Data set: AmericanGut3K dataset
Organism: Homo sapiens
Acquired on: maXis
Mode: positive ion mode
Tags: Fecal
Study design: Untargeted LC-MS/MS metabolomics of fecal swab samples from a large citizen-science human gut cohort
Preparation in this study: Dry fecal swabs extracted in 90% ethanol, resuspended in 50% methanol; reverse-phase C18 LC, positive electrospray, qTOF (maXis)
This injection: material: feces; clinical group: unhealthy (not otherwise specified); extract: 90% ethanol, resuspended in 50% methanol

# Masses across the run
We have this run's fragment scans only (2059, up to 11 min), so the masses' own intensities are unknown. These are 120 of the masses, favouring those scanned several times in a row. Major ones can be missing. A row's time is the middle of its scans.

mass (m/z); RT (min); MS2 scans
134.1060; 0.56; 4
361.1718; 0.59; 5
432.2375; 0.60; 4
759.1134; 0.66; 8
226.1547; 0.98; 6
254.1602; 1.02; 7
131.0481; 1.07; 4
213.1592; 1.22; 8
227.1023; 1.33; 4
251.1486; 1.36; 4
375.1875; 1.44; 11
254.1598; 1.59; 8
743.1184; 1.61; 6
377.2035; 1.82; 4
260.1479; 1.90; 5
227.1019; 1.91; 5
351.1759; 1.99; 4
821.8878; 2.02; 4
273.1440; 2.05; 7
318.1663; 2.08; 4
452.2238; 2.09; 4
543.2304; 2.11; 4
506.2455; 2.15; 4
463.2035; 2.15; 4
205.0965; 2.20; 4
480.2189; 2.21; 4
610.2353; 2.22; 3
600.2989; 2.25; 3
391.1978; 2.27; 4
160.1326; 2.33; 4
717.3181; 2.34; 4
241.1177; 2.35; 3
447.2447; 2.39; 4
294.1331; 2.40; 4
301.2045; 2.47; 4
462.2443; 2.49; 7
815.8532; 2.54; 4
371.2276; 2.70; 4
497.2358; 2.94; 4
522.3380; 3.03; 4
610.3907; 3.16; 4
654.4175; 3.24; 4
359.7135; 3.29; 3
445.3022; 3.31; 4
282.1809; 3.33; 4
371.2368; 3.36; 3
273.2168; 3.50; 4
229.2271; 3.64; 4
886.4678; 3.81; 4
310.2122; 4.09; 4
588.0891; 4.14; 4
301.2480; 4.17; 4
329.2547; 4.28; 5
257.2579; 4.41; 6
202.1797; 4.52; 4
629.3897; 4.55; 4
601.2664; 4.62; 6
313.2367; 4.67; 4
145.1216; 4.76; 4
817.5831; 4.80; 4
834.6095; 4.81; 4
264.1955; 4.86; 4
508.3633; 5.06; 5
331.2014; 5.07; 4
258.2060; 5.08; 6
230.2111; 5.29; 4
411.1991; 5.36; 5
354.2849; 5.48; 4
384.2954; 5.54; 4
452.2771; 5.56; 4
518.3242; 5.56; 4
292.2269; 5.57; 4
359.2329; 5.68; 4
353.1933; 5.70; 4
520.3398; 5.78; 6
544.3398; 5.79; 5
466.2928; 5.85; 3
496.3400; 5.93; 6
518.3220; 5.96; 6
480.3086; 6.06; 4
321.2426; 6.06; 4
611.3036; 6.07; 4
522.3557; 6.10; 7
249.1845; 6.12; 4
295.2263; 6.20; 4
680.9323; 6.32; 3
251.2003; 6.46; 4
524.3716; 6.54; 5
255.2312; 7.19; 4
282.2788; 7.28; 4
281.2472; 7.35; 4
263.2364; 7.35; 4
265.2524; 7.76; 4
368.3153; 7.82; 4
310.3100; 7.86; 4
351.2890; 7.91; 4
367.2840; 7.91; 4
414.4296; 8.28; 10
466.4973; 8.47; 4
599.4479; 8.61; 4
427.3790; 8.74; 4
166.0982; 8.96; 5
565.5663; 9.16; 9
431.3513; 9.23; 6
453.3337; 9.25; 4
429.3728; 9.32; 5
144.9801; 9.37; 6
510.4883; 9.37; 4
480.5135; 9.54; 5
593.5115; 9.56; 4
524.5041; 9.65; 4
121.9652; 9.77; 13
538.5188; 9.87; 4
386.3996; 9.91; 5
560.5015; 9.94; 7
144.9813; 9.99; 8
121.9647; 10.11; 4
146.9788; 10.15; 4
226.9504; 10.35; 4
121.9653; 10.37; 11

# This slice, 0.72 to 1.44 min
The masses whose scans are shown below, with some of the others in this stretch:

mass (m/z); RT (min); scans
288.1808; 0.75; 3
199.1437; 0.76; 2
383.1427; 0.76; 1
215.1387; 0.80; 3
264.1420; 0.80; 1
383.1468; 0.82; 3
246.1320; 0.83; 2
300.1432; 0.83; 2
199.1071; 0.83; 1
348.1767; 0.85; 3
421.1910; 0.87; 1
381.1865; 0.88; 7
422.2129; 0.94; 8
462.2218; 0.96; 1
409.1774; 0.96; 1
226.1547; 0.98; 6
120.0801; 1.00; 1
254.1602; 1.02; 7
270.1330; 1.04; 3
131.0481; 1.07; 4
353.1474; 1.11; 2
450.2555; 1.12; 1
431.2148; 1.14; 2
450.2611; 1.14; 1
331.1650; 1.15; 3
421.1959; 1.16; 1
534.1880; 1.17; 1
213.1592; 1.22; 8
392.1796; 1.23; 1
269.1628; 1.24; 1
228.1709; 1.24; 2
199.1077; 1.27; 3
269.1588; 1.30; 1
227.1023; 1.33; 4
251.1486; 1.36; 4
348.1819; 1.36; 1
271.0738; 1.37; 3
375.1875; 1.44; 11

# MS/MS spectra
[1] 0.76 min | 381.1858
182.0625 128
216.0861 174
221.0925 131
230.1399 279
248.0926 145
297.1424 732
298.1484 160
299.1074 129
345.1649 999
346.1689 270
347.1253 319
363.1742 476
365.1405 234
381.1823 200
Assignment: Likely formula C15H28N2O9 ([M+H]+, ion C15H29N2O9+). Confidence 0.95. Likely class: Carboxylic acids and derivatives.
Assigned peaks:
  381.1823 C15H29N2O9+ (precursor)
  363.1742 C15H27N2O8+ loss of H2O
  345.1649 C15H25N2O7+ loss of 2 H2O
  299.1074 C9H19N2O9+ loss of C6H10
  297.1424 C14H21N2O5+
  230.1399 C14H18N2O+•
  216.0861 C9H14NO5+ loss of C6H15NO4

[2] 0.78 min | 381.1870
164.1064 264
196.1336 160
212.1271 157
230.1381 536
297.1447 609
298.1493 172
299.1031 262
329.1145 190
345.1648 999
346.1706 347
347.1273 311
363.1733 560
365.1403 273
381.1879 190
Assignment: Likely formula C15H28N2O9 ([M+H]+, ion C15H29N2O9+). Confidence 0.95. Likely class: Carboxylic acids and derivatives.
Assigned peaks:
  381.1879 C15H29N2O9+ (precursor)
  363.1733 C15H27N2O8+ loss of H2O
  345.1648 C15H25N2O7+ loss of 2 H2O
  230.1381 C11H20NO4+ loss of C4H9NO5
  212.1271 C11H18NO3+ loss of C4H11NO6
  164.1064 C10H14NO+

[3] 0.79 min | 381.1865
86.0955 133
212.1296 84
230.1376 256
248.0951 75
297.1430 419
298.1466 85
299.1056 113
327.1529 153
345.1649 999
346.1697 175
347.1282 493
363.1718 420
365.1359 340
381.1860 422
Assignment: Likely formula C15H28N2O9 ([M+H]+, ion C15H29N2O9+). Confidence 0.95. Likely class: Carboxylic acids and derivatives.
Assigned peaks:
  381.1860 C15H29N2O9+ (precursor)
  345.1649 C15H25N2O7+ loss of 2 H2O
  327.1529 C15H23N2O6+ loss of 3 H2O
  299.1056 C9H19N2O9+ loss of C6H10
  297.1430 C14H21N2O5+
  230.1376 C11H20NO4+ loss of C4H9NO5
  86.0955 C5H12N+

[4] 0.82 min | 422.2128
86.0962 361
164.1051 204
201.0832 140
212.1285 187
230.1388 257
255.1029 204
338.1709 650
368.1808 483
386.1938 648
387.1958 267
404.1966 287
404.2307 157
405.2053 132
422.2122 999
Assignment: Losses from the precursor: 3 H2O to 368.1808. Small ions: 86.0962 C5H12N+.

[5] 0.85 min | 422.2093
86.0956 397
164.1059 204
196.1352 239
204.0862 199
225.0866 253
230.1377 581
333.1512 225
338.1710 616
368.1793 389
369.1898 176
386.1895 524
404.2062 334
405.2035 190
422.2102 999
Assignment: Small ions: 164.1059 C10H14NO+, 86.0956 C5H12N+.

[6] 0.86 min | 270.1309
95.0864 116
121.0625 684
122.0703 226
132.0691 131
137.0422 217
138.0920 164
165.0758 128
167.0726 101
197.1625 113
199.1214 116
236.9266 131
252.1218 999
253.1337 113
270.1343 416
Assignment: Best ion formula, uncertain: C11H21NNaO5+. Another ion of the same compound would help confirm this.

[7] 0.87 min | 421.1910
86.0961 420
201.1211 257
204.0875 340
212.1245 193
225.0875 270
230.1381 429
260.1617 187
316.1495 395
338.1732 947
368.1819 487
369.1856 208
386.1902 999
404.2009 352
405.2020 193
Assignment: Small ions: 86.0961 C5H12N+.

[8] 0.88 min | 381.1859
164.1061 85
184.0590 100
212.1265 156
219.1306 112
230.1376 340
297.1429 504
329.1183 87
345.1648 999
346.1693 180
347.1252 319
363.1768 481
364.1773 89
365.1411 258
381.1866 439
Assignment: Likely formula C15H28N2O9 ([M+H]+, ion C15H29N2O9+). Confidence 0.97. Likely class: Carboxylic acids and derivatives.
Assigned peaks:
  381.1866 C15H29N2O9+ (precursor)
  345.1648 C15H25N2O7+ loss of 2 H2O
  297.1429 C14H21N2O5+
  230.1376 C11H20NO4+ loss of C4H9NO5
  212.1265 C11H18NO3+ loss of C4H11NO6
  184.0590 C8H10NO4+
  164.1061 C10H14NO+

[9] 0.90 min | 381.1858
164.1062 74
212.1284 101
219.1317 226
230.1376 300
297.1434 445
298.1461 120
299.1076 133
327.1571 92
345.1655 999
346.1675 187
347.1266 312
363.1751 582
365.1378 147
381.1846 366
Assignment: Likely formula C15H28N2O9 ([M+H]+, ion C15H29N2O9+).

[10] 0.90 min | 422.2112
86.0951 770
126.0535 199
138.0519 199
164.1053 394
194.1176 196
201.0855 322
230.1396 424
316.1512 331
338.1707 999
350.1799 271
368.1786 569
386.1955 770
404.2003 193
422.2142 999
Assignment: Losses from the precursor: 3 H2O to 368.1786. Small ions: 86.0951 C5H12N+.

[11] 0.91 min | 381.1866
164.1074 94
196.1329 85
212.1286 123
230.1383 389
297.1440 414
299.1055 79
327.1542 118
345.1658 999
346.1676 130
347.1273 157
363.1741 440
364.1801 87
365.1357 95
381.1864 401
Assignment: Likely formula C15H28N2O9 ([M+H]+, ion C15H29N2O9+). Confidence 0.96. Likely class: Carboxylic acids and derivatives.
Assigned peaks:
  381.1864 C15H29N2O9+ (precursor)
  363.1741 C15H27N2O8+ loss of H2O
  327.1542 C15H23N2O6+ loss of 3 H2O
  299.1055 C9H19N2O9+ loss of C6H10
  297.1440 C14H21N2O5+
  230.1383 C11H20NO4+ loss of C4H9NO5
  212.1286 C14H16N2+•
  196.1329 C11H18NO2+ loss of C4H11NO7

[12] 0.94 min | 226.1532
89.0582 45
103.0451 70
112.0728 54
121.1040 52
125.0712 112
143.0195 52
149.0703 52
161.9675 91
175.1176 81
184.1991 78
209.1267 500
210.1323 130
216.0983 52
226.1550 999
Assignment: Losses from the precursor: NH3 to 209.1267.

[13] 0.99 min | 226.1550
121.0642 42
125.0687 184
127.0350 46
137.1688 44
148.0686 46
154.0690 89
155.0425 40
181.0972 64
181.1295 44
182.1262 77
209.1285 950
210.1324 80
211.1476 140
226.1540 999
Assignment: Ion formula C11H20N3O2+; adduct and structure open. A better scan would help confirm this.

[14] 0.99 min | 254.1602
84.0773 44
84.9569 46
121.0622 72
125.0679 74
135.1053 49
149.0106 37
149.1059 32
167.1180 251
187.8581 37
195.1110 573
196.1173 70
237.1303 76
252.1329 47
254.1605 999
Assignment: Tentatively Verpacamide A, NC(N)=NCCCC1NC(=O)C2CCCN2C1=O or a related isomer (C11H19N5O2, [M+H]+). Confidence 0.61. Likely class: Carboxylic acids and derivatives. A better scan would help confirm this.
Assigned peaks:
  254.1605 C11H20N5O2+ (precursor)
  195.1110 C10H15N2O2+ loss of CH5N3
  149.1059 C9H13N2+ loss of C2H7N3O2
  121.0622 C6H7N3+•

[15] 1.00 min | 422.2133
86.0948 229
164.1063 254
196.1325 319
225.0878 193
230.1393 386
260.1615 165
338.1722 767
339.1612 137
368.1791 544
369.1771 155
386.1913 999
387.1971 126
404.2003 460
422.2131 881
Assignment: Best ion formula, uncertain: C17H32N3O9+. Confidence 0.59.
Structure candidates for C17H31N3O9 [M+H]+, most likely first:
  7% CC(C)CC(NCC(=O)C(O)C(O)C(O)CO)C(=O)NC(CCC(N)=O)C(=O)O (in silico)
  3% CCC(C)C(NCC(=O)C(O)C(O)C(O)CO)C(=O)NC(CCC(N)=O)C(=O)O (in silico)
  90% something else
Assigned peaks:
  422.2131 C17H32N3O9+ (precursor)
  404.2003 C17H30N3O8+ loss of H2O
  386.1913 C17H28N3O7+ loss of 2 H2O
  368.1791 C17H26N3O6+ loss of 3 H2O
  230.1393 C14H18N2O+•
  225.0878 C13H11N3O+•
  196.1325 C11H18NO2+
  164.1063 C10H14NO+

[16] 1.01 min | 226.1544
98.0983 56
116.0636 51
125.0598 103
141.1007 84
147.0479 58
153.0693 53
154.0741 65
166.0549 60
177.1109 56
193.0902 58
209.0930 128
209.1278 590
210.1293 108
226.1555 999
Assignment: Losses from the precursor: NH3 to 209.1278. Formula candidates: C11H20N3O2+, score 0.81. The first would be C11H19N3O2 as [M+H]+. Assuming C11H20N3O2+: assigned ions: 209.1278 C11H17N2O2+, 141.1007 C7H13N2O+, 125.0598 C7H9O2+.

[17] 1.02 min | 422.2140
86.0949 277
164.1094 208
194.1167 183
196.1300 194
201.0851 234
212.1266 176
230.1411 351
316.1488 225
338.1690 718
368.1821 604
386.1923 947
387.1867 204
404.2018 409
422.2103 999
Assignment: Losses from the precursor: H2O to 404.2018, 2 H2O to 386.1923, 3 H2O to 368.1821.

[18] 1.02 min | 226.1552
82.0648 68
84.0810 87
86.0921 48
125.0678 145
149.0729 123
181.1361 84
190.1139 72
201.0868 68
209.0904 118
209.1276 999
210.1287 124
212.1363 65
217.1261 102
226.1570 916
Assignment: Losses from the precursor: NH3 to 209.1276. Formula candidates: C11H20N3O2+, score 0.66. The first would be C11H19N3O2 as [M+H]+. Assuming C11H20N3O2+: assigned product ions: 209.1276 C11H17N2O2+, 84.0810 C5H10N+, 82.0648 C5H8N+.

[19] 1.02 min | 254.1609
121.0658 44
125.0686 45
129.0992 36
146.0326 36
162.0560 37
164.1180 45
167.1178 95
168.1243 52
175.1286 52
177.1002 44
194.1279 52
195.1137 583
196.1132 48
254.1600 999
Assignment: Ion formula C11H20N5O2+; adduct and structure open. A better scan would help confirm this.

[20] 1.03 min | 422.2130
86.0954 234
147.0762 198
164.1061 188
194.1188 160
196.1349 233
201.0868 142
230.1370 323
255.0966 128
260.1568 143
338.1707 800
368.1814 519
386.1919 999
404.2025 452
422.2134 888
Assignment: Small ions: 164.1061 C10H14NO+, 86.0954 C5H12N+.

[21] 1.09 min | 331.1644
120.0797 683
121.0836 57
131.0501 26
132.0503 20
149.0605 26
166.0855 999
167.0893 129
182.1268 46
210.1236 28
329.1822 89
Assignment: Ion formula C18H23N2O4+; adduct and structure open. Confidence 1.00. Likely class: Carboxylic acids and derivatives.
Assigned peaks:
  166.0855 C9H12NO2+ loss of C9H11NO2
  120.0797 C8H10N+

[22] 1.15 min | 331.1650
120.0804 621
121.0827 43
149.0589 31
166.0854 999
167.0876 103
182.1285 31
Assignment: Ion formula C18H23N2O4+; adduct and structure open. Confidence 1.00. Likely class: Carboxylic acids and derivatives.
Assigned peaks:
  166.0854 C9H12NO2+ loss of C9H11NO2
  120.0804 C8H10N+

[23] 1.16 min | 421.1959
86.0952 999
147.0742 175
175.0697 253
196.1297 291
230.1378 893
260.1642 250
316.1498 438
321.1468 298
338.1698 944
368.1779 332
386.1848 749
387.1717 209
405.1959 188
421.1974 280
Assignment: Small ions: 86.0952 C5H12N+.

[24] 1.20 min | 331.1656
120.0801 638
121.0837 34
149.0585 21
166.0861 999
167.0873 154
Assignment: Ion formula C18H23N2O4+; adduct and structure open. Confidence 1.00. Likely class: Carboxylic acids and derivatives.
Assigned peaks:
  166.0861 C9H12NO2+ loss of C9H11NO2
  120.0801 C8H10N+

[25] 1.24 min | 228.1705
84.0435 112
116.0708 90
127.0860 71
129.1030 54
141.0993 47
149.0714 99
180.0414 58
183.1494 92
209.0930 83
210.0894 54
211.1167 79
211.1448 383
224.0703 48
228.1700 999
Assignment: Best ion formula, uncertain: C11H22N3O2+.

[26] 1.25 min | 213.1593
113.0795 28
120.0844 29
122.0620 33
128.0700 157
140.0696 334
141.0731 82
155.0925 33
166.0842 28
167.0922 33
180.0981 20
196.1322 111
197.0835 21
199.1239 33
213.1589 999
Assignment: Ion formula C11H21N2O2+; adduct and structure open. Confidence 0.92.
Assigned peaks:
  213.1589 C11H21N2O2+ (precursor)
  196.1322 C11H18NO2+ loss of NH3
  140.0696 C7H10NO2+ loss of C4H11N
  128.0700 C6H10NO2+ loss of C5H11N

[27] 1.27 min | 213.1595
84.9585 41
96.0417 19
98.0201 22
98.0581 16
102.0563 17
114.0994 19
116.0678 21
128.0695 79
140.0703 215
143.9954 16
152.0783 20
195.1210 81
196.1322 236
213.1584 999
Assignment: Likely formula C11H20N2O2 ([M+H]+, ion C11H21N2O2+). Confidence 0.75.
Assigned peaks:
  213.1584 C11H21N2O2+ (precursor)
  196.1322 C11H18NO2+ loss of NH3
  140.0703 C7H10NO2+ loss of C4H11N
  128.0695 C6H10NO2+ loss of C5H11N

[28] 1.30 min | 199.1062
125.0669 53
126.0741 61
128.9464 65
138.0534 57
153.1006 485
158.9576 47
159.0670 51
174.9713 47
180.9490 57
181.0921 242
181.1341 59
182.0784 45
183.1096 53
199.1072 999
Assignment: Losses from the precursor: CH2O2 to 153.1006.

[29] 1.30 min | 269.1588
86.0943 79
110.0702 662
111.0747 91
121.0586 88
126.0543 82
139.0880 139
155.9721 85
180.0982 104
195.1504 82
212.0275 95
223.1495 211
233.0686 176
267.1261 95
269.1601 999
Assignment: Small ions: 126.0543 C6H8NO2+, 110.0702 C5H8N3+.

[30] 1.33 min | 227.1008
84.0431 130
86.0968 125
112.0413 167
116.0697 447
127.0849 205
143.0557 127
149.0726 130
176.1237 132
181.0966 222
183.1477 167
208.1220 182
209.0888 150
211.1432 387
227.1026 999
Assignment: Losses from the precursor: H2O to 209.0888. Small ions: 116.0697 C5H10NO2+.

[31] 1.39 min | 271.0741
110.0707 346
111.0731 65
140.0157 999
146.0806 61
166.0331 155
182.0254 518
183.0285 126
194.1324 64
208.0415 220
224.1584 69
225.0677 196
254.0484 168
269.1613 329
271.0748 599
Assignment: Losses from the precursor: CH2O2 to 225.0677. Small ions: 146.0806 C6H12NO3+.

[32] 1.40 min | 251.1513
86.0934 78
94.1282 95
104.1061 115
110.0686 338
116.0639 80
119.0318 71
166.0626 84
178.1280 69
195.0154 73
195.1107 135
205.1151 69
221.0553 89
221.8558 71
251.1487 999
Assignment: Best ion formula, uncertain: C12H19N4O2+. A better scan would help confirm this.

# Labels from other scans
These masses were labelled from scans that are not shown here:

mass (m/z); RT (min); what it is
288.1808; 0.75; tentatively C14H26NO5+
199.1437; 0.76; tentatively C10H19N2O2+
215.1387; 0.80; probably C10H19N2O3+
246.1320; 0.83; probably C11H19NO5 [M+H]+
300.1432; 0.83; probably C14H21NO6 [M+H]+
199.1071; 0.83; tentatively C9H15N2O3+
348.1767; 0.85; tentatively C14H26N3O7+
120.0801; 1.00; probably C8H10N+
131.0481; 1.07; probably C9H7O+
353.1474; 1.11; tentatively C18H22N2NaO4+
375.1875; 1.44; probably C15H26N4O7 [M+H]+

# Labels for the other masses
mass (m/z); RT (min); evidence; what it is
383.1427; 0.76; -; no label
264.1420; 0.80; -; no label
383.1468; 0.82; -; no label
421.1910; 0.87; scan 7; no label
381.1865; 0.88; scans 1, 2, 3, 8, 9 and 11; probably C15H28N2O9 [M+H]+
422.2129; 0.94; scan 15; tentatively C17H32N3O9+
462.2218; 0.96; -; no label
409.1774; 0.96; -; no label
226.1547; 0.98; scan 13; probably C11H20N3O2+
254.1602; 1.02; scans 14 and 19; tentatively Verpacamide A or an isomer, C11H19N5O2 [M+H]+
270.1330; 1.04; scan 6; tentatively C11H21NNaO5+
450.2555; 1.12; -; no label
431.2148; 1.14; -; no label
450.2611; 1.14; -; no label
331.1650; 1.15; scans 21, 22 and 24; C18H23N2O4+
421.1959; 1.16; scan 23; no label
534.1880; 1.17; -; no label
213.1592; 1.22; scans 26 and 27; probably C11H20N2O2 [M+H]+
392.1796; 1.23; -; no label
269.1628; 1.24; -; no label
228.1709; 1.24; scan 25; tentatively C11H22N3O2+
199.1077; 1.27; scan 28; no label
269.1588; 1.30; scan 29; no label
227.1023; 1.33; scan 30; no label
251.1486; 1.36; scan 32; tentatively C12H19N4O2+
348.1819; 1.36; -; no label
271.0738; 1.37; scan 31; no label